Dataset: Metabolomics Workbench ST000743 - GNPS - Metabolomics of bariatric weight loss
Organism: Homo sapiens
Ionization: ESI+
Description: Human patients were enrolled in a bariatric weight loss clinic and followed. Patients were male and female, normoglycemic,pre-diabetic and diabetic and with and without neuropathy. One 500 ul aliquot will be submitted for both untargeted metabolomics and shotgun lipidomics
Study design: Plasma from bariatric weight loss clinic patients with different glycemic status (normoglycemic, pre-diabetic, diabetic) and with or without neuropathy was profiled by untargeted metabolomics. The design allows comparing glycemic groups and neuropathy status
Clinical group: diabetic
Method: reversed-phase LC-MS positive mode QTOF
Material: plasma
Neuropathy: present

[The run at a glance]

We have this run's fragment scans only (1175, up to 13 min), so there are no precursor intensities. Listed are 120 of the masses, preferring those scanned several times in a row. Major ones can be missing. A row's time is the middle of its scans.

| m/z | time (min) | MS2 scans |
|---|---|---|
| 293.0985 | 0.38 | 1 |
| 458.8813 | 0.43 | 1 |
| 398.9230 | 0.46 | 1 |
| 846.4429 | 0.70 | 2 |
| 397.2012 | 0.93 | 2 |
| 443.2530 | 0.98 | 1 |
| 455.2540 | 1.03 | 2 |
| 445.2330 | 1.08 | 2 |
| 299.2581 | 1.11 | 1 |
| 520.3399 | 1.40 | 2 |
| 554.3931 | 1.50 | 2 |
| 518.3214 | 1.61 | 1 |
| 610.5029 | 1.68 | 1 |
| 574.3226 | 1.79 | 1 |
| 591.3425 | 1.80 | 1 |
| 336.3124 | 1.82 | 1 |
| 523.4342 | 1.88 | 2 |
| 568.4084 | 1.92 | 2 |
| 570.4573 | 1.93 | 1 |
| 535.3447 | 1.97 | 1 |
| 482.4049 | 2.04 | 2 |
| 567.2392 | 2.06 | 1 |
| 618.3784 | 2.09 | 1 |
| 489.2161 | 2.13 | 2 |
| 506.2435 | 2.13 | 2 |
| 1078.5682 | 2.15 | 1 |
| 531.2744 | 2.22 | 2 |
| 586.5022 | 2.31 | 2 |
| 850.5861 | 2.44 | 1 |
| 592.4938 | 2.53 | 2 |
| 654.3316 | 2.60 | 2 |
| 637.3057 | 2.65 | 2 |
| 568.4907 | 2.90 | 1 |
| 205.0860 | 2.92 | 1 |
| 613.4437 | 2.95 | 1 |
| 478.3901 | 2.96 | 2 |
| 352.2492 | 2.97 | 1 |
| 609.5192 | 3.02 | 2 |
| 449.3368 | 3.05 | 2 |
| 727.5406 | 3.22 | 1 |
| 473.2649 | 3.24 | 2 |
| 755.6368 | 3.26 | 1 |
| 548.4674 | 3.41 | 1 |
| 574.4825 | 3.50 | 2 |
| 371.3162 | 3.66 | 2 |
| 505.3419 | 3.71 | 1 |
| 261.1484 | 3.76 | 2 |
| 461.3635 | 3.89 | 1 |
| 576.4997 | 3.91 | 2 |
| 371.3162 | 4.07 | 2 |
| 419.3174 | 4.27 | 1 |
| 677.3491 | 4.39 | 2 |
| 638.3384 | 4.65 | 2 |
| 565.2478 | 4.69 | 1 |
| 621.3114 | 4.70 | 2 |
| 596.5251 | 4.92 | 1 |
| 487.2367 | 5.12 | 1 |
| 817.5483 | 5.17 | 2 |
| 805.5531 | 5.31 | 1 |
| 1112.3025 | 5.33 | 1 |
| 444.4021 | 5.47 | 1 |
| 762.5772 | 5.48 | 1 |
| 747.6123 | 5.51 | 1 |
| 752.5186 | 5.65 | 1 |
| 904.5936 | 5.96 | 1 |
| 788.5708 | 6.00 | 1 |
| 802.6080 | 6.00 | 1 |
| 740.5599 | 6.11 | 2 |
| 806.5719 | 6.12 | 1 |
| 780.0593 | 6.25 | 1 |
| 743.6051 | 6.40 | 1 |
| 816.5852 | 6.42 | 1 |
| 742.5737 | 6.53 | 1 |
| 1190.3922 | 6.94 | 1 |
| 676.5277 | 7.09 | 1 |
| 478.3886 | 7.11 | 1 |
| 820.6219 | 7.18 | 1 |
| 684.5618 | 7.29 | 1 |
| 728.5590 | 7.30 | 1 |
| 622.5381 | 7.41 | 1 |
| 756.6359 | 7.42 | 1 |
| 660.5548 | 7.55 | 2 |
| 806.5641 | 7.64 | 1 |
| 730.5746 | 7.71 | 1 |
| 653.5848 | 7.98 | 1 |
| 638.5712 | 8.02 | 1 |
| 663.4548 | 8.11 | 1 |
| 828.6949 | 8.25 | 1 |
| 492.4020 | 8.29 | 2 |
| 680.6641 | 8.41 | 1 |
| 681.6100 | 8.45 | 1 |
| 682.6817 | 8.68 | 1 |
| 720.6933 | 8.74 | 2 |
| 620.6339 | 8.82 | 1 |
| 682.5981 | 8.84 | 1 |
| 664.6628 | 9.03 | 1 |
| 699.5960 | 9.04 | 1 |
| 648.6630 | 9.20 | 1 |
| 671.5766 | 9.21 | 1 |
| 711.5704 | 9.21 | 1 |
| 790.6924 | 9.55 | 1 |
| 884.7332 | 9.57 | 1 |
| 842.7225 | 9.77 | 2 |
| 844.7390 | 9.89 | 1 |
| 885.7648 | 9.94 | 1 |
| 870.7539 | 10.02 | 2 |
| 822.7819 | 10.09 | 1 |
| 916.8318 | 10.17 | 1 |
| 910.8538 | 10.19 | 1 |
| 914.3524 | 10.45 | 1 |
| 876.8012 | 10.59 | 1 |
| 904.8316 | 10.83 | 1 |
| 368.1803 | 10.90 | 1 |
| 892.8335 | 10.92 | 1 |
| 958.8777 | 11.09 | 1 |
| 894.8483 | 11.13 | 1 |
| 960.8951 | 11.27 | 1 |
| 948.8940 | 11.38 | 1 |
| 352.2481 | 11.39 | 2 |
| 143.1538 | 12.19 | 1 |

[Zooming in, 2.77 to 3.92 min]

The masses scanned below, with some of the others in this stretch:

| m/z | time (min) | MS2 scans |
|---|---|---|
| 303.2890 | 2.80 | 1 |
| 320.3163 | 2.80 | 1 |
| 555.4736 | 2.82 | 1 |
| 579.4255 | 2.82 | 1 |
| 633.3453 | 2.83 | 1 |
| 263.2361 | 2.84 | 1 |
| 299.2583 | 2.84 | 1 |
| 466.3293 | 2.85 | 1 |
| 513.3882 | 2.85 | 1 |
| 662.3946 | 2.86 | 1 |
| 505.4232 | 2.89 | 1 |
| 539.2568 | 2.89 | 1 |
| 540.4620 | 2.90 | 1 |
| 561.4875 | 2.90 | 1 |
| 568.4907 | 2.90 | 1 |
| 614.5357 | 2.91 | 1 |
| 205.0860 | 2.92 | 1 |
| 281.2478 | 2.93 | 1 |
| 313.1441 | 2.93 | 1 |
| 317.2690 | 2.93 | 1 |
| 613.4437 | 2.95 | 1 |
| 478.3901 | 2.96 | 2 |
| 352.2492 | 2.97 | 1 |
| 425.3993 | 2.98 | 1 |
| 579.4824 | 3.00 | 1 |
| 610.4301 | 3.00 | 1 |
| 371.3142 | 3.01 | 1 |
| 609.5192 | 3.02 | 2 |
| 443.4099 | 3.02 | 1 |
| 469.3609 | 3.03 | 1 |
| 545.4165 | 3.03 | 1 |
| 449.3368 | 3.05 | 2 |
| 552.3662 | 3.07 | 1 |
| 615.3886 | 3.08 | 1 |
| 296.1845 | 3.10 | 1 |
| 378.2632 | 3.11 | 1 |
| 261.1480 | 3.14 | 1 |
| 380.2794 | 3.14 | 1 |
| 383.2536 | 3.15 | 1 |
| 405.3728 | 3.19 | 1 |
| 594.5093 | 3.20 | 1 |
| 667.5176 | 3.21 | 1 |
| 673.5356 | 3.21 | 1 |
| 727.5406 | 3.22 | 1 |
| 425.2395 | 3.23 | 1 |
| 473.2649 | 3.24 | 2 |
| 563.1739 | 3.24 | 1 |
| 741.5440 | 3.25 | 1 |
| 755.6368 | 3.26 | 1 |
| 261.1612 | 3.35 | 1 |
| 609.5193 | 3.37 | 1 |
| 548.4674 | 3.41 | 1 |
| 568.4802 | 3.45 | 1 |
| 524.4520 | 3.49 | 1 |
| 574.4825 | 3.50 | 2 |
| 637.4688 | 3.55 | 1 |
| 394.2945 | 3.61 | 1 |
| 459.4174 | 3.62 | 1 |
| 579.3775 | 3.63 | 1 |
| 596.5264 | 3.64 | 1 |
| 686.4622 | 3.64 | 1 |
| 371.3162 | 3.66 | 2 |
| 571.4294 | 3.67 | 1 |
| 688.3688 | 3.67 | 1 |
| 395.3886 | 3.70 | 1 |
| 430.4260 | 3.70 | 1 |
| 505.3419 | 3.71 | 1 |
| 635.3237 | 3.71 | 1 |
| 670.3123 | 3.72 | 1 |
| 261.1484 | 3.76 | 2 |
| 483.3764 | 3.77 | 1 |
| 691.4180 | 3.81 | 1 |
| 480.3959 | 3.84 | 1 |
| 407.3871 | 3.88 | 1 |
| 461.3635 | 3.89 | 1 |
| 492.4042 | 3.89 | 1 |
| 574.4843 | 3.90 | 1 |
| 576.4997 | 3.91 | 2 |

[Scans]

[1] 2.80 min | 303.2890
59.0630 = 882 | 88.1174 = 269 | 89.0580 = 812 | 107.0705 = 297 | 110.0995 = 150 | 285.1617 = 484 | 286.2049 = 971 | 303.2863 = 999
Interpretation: Composition C18H39O3+; not identified further. This ion alone may not settle the call.

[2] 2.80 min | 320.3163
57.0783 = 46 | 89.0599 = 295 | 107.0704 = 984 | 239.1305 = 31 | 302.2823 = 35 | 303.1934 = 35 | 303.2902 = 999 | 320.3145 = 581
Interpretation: Tentatively 2-(2-tetradecoxyethoxy)ethanol, CCCCCCCCCCCCCCOCCOCCO or a related isomer (C18H38O3, [M+NH4]+). (p = 0.62).
Annotated peaks: m/z 107.0704 C4H11O3+; m/z 303.2902 C18H39O3+ loss of NH3; m/z 320.3145 C18H42NO3+ (precursor)

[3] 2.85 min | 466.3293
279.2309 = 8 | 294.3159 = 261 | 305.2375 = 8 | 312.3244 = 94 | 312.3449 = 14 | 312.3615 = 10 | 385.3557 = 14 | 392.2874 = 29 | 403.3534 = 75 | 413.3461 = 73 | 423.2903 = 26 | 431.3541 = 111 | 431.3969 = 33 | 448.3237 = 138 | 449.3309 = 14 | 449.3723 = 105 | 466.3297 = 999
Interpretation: Composition C23H49NO6P+; not identified further. A better scan would help confirm this.

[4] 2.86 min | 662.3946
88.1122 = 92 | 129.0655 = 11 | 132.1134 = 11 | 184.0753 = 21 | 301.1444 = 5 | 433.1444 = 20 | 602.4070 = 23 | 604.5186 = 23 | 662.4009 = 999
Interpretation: Small ions: 132.1134 C5H14N3O+, 129.0655 C5H9N2O2+, 88.1122 C5H14N+. No formula scored well. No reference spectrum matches.

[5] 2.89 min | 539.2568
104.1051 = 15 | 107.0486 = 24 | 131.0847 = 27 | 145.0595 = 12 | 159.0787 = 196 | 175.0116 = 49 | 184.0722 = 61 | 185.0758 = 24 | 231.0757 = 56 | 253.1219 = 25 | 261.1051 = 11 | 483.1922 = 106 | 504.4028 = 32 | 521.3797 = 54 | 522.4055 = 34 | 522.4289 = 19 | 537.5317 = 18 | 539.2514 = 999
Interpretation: Neutral losses: C4H8 to 483.1922. Small ions: 131.0847 C10H11+. No formula scored well. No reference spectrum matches.

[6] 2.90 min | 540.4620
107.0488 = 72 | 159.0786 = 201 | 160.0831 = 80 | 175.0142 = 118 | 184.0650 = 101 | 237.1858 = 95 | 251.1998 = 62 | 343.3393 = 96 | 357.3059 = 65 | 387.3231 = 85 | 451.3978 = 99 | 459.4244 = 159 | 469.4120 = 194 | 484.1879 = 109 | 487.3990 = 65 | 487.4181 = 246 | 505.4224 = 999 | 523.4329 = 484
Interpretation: Tentative composition C32H62NO5+. A better scan would help confirm this. (p = 0.64).
Annotated peaks: m/z 107.0488 C7H7O+; m/z 237.1858 C15H25O2+; m/z 251.1998 C16H27O2+; m/z 505.4224 C32H57O4+ loss of H2O + NH3; m/z 523.4329 C32H59O5+ loss of NH3

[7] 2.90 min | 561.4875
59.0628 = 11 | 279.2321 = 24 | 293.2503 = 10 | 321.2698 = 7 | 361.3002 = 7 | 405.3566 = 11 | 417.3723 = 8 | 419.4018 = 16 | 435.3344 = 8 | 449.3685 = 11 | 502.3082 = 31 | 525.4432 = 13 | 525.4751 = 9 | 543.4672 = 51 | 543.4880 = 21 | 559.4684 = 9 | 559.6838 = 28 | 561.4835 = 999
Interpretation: Tentative composition C36H65O4+. This spectrum alone may not be enough to confirm it.

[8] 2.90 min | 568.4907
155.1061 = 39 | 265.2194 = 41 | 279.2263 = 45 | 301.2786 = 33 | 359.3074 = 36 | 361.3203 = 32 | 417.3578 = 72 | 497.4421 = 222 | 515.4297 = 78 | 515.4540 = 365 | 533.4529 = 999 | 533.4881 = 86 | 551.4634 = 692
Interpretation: Tentative composition C34H66NO5+. (p = 0.58).
Annotated peaks: m/z 417.3578 C24H49O5+; m/z 533.4529 C34H61O4+ loss of H2O + NH3; m/z 551.4634 C34H63O5+ loss of NH3

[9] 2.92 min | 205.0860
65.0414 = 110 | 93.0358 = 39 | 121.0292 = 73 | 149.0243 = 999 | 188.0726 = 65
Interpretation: Composition C12H13O3+; not identified further. A better scan would help confirm this.

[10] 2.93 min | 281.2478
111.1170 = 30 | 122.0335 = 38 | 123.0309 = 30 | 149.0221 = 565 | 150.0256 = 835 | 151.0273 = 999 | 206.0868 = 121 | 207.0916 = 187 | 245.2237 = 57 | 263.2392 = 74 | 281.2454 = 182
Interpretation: Tentative composition C18H33O2+. This ion alone may not settle the call. Much of the strong signal is not assigned to this ion.

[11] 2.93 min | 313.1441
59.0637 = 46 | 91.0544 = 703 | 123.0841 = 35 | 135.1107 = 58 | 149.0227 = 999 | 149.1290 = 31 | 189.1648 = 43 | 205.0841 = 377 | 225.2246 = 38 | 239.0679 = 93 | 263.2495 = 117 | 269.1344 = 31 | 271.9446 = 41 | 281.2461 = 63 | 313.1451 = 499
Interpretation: [M+H]+ of C19H20O4; probably Benzyl butyl phthalate, CCCCOC(=O)c1ccccc1C(=O)OCc1ccccc1 or a near isomer. (p = 0.78). Class: Benzene and substituted derivatives. A better scan would help confirm this.
Annotated peaks: m/z 91.0544 C7H7+; m/z 149.0227 C8H5O3+; m/z 313.1451 C19H21O4+ (precursor)

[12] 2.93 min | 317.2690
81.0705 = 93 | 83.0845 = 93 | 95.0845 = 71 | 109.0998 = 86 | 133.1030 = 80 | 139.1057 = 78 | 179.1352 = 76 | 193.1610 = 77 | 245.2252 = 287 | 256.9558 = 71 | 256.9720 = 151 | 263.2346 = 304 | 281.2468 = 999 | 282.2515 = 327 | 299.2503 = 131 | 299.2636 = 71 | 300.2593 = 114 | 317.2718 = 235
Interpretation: C18H37O4+; most likely C18H36O4 as [M+H]+. No structure assigned. (p = 0.82).
Annotated peaks: m/z 81.0705 C6H9+; m/z 83.0845 C6H11+; m/z 95.0845 C7H11+; m/z 245.2252 C18H29+; m/z 281.2468 C18H33O2+ loss of 2 H2O; m/z 317.2718 C18H37O4+ (precursor)
Chance of each structure for C18H36O4 [M+H]+: 9,10-Dihydroxystearic acid, CCCCCCCCC(O)C(O)CCCCCCCC(=O)O 28%; 8,11-dihydroxyoctadecanoic acid, CCCCCCCC(O)CCC(O)CCCCCCC(=O)O 8%; 12,18-dihydroxyoctadecanoate, O=C(O)CCCCCCCCCCC(O)CCCCCCO 5%; 15,16-Dihydroxyoctadecanoic acid, CCC(O)C(O)CCCCCCCCCCCCCC(=O)O 5%; 7,8-dihydroxy stearic acid, CCCCCCCCCCC(O)C(O)CCCCCC(=O)O 4%; not listed 50%

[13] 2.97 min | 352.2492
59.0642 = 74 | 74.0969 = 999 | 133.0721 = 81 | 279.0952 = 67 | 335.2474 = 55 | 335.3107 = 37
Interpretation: Composition C20H34NO4+; not identified further. A better scan would help confirm this. (p = 0.93).
Annotated peaks: m/z 74.0969 C4H12N+

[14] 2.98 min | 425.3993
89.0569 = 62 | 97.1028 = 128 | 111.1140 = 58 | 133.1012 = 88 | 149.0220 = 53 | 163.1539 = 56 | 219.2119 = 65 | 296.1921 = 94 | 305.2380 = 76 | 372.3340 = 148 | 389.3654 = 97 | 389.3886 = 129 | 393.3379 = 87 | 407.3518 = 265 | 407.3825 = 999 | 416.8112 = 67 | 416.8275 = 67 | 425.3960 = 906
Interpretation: Tentative composition C27H53O3+. This ion alone may not settle the call.

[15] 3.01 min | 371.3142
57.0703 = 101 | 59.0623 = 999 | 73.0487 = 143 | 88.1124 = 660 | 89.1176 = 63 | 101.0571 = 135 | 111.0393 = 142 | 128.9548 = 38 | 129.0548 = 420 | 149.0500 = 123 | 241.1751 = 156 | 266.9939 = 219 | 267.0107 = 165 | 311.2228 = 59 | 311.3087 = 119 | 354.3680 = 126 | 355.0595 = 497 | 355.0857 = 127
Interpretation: Composition C22H43O4+; not identified further. A better scan would help confirm this.

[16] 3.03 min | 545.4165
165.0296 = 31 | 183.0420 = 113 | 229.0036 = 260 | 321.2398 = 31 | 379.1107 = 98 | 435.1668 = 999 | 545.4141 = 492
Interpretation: Tentative composition C32H58NaO5+. This ion alone may not settle the call. Much of the strong signal is not assigned to this ion.

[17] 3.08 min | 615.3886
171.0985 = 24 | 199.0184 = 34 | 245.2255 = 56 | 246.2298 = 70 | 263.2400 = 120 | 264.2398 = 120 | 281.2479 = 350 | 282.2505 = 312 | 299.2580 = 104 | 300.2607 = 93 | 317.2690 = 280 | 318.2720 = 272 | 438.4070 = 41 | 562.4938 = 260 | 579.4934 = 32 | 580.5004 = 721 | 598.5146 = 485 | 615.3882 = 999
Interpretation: Composition C34H56NaO8+; not identified further. This ion alone may not settle the call.

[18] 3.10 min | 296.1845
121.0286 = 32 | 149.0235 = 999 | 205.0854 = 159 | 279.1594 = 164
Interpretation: [M+NH4]+ of C16H22O4; probably Dibutyl phthalate, CCCCOC(=O)c1ccccc1C(=O)OCCCC or a near isomer. (p = 0.90). Class: Benzene and substituted derivatives.
Annotated peaks: m/z 149.0235 C8H5O3+; m/z 279.1594 C16H23O4+ loss of NH3
Chance of each structure for C16H22O4 [M+NH4]+: Dibutyl phthalate, CCCCOC(=O)c1ccccc1C(=O)OCCCC 45%; Diisobutyl phthalate, CC(C)COC(=O)c1ccccc1C(=O)OCC(C)C 3%; not listed 52%

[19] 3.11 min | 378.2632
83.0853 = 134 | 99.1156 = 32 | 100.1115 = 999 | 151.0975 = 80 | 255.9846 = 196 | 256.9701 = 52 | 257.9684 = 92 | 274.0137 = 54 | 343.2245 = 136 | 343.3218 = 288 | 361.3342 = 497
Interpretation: Neutral losses: H2O + NH3 to 343.2245. Small ions: 100.1115 C6H14N+, 83.0853 C6H11+. No formula scored well. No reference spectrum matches.

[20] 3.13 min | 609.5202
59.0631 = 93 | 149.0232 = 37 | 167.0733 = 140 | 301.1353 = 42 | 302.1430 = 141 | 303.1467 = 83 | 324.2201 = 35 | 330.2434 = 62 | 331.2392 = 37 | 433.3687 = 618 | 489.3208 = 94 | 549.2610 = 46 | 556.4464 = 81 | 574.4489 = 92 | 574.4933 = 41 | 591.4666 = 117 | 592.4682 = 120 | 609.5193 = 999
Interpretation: Tentative composition C36H69N2O5+. This ion alone may not settle the call.

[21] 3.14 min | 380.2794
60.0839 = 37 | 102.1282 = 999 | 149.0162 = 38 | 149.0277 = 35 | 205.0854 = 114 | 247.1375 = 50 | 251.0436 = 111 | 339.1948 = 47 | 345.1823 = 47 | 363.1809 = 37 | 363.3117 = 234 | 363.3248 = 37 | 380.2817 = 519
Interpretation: Small ions: 102.1282 C6H16N+. Formula candidates: C22H38NO4+ 0.31. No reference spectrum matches.

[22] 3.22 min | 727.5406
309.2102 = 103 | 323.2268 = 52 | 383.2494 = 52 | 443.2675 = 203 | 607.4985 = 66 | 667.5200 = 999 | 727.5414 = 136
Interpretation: Neutral losses: C2H4O2 to 667.5200. Formula candidates: C38H81O8P2+ 0.16. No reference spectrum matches.

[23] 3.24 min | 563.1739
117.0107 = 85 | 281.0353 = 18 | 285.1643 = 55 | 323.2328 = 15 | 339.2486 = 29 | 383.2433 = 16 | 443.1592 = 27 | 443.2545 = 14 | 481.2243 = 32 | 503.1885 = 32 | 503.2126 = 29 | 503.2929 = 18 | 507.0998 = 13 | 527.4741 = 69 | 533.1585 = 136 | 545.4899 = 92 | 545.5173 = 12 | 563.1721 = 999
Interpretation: Tentative composition C25H32NaO13+.

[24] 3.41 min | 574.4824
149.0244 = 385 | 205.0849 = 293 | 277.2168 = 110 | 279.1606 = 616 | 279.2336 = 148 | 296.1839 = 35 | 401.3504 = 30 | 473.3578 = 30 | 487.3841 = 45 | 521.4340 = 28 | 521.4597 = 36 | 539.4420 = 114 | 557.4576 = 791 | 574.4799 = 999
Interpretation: Tentative composition C36H64NO4+. (p = 0.65).
Annotated peaks: m/z 205.0849 C12H13O3+; m/z 277.2168 C18H29O2+; m/z 296.1839 C16H26NO4+; m/z 539.4420 C36H59O3+ loss of H2O + NH3; m/z 557.4576 C36H61O4+ loss of NH3; m/z 574.4799 C36H64NO4+ (precursor)

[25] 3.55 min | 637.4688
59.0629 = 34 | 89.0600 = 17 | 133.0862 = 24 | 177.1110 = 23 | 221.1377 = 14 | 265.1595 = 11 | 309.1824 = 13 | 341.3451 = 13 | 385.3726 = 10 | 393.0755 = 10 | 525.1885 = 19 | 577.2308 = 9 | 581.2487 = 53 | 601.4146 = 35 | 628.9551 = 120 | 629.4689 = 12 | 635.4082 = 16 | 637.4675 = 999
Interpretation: Small ions: 133.0862 C6H13O3+, 89.0600 C4H9O2+. Often a marker: 133.0862 (polyethylene glycol unit); isomers are possible. No formula scored well. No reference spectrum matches.

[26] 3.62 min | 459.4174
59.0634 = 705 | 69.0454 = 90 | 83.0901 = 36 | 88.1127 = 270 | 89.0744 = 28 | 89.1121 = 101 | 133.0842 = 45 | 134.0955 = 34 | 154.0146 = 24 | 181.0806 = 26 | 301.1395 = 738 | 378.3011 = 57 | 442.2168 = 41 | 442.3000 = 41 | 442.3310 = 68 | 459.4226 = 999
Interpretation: Small ions: 88.1127 C5H14N+, 69.0454 C3H5N2+. No formula scored well. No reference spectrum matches.

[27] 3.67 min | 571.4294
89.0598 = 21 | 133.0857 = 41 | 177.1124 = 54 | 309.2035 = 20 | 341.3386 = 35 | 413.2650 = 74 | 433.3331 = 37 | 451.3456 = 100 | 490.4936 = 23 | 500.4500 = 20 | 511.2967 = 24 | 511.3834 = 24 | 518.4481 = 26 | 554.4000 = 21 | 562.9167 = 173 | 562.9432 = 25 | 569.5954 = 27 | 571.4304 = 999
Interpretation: Neutral losses: NH3 to 554.4000. Small ions: 89.0598 C4H9O2+. No formula scored well. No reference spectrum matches.

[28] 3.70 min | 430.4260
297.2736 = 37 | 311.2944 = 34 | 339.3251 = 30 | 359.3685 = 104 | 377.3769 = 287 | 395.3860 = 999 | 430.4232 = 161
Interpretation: C26H56NO3+; most likely C26H52O3 as [M+NH4]+. No structure assigned. (p = 0.97).
Annotated peaks: m/z 359.3685 C26H47+; m/z 377.3769 C26H49O+ loss of 2 H2O + NH3; m/z 395.3860 C26H51O2+ loss of H2O + NH3; m/z 430.4232 C26H56NO3+ (precursor)
Chance of each structure for C26H52O3 [M+NH4]+: 16-hydroxyhexacosanoic acid, CCCCCCCCCCC(O)CCCCCCCCCCCCCCC(=O)O 5%; 17-hydroxyhexacosanoic acid, CCCCCCCCCC(O)CCCCCCCCCCCCCCCC(=O)O 4%; 15-hydroxyhexacosanoic acid, CCCCCCCCCCCC(O)CCCCCCCCCCCCCC(=O)O 4%; 14-hydroxyhexacosanoic acid, CCCCCCCCCCCCC(O)CCCCCCCCCCCCC(=O)O 4%; 20-hydroxyhexacosanoic acid, CCCCCCC(O)CCCCCCCCCCCCCCCCCCC(=O)O 4%; not listed 79%

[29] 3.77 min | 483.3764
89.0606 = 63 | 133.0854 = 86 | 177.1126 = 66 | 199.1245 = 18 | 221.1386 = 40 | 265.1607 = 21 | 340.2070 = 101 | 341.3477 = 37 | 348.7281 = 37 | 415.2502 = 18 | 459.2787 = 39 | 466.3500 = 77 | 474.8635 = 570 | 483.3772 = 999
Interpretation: Neutral losses: NH3 to 466.3500. Small ions: 89.0606 C4H9O2+. No formula scored well. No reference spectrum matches.

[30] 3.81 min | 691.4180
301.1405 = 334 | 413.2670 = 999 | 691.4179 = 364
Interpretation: Tentative composition C40H60NaO8+. (p = 0.89).
Annotated peaks: m/z 301.1405 C16H22NaO4+; m/z 691.4179 C40H60NaO8+ (precursor)

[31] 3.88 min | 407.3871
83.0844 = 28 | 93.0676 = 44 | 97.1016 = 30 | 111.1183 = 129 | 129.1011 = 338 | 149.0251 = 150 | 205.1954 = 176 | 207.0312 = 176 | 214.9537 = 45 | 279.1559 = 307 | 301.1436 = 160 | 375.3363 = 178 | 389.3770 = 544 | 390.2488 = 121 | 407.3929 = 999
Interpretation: Neutral losses: H2O to 389.3770. Small ions: 97.1016 C7H13+, 83.0844 C6H11+. No formula scored well. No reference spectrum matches.

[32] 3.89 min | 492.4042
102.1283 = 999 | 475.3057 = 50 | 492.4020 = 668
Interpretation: Tentative composition C30H54NO4+. (p = 0.81)

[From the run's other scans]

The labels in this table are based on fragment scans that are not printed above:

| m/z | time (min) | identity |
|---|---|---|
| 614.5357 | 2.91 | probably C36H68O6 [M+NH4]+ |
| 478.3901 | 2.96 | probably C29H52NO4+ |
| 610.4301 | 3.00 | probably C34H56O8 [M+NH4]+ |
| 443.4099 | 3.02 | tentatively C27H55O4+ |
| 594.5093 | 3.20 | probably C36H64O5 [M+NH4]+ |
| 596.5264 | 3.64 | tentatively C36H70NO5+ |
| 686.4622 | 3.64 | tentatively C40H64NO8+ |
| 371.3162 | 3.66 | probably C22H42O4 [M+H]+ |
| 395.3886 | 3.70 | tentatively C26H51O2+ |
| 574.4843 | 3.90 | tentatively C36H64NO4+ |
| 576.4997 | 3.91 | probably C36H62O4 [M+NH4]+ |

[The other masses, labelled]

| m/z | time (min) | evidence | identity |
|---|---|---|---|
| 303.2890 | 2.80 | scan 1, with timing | probably [M+H]+ of the molecule that gives 320.3163 (tentatively 2-(2-tetradecoxyethoxy)ethanol or an isomer), usually a lab contaminant |
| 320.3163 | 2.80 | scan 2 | tentatively 2-(2-tetradecoxyethoxy)ethanol or an isomer, C18H38O3 [M+NH4]+, usually a lab contaminant |
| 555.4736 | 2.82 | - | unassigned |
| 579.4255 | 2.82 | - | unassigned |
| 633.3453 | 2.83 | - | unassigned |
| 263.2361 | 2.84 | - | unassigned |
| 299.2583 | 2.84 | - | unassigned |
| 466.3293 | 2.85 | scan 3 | probably C23H49NO6P+ |
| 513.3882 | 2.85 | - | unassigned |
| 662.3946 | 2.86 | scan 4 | unassigned |
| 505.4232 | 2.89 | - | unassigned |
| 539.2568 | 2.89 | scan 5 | unassigned |
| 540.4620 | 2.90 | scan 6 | tentatively C32H62NO5+ |
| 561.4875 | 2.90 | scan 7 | tentatively C36H65O4+ |
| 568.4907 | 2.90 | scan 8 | tentatively C34H66NO5+ |
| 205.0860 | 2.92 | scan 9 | probably C12H13O3+ |
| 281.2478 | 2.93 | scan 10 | tentatively C18H33O2+ (the spectrum may be mixed) |
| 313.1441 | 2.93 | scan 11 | likely Benzyl butyl phthalate or an isomer, C19H20O4 [M+H]+, usually a lab contaminant |
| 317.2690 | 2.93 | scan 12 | probably C18H36O4 [M+H]+ |
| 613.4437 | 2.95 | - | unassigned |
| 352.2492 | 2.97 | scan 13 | probably C20H34NO4+ |
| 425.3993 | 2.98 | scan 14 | tentatively C27H53O3+ |
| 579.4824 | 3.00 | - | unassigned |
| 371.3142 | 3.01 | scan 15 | probably C22H43O4+ |
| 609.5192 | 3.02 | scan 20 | tentatively C36H69N2O5+ |
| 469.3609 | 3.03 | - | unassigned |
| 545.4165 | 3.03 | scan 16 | tentatively C32H58NaO5+ (the spectrum may be mixed) |
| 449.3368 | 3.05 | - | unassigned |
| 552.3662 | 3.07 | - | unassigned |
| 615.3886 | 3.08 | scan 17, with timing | probably [M+Na]+ of the molecule that gives 610.4301 (C34H56O8) |
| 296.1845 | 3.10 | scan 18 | likely Dibutyl phthalate or an isomer, C16H22O4 [M+NH4]+, usually a lab contaminant |
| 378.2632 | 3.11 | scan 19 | unassigned |
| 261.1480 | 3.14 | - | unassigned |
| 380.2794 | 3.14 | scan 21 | unassigned |
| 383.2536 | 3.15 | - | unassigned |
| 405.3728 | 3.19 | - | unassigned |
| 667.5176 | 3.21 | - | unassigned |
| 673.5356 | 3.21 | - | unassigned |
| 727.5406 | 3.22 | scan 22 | unassigned |
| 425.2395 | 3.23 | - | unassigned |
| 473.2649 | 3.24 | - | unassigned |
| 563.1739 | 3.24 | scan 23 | tentatively C25H32NaO13+ |
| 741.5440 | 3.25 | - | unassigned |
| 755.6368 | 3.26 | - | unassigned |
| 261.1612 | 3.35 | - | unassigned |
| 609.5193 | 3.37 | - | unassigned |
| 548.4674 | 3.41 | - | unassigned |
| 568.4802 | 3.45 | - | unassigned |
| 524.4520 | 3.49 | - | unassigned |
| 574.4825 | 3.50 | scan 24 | tentatively C36H64NO4+ |
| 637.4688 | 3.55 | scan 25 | unassigned |
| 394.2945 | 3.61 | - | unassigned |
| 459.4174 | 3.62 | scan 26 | unassigned |
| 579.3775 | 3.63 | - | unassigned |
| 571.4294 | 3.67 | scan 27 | unassigned |
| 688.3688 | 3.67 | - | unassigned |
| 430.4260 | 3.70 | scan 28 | probably C26H52O3 [M+NH4]+ |
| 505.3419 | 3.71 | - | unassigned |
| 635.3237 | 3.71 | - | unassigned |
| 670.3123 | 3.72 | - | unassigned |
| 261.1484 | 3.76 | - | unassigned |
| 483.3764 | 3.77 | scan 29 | unassigned |
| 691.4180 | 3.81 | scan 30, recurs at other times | tentatively C40H60NaO8+ (perhaps background, or a peak's tail) |
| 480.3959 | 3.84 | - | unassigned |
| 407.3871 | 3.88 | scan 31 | unassigned |
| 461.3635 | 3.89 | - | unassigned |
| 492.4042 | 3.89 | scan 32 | tentatively C30H54NO4+ |

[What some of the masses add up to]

- At 2.80 min, 2 masses probably come from one molecule, tentatively 2-(2-tetradecoxyethoxy)ethanol or an isomer (C18H38O3), usually a lab contaminant: 320.3163 [M+NH4]+ and 303.2890 [M+H]+.
- At 3.00 min, 2 masses probably come from one molecule, C34H56O8: 610.4301 [M+NH4]+ and 615.3886 [M+Na]+.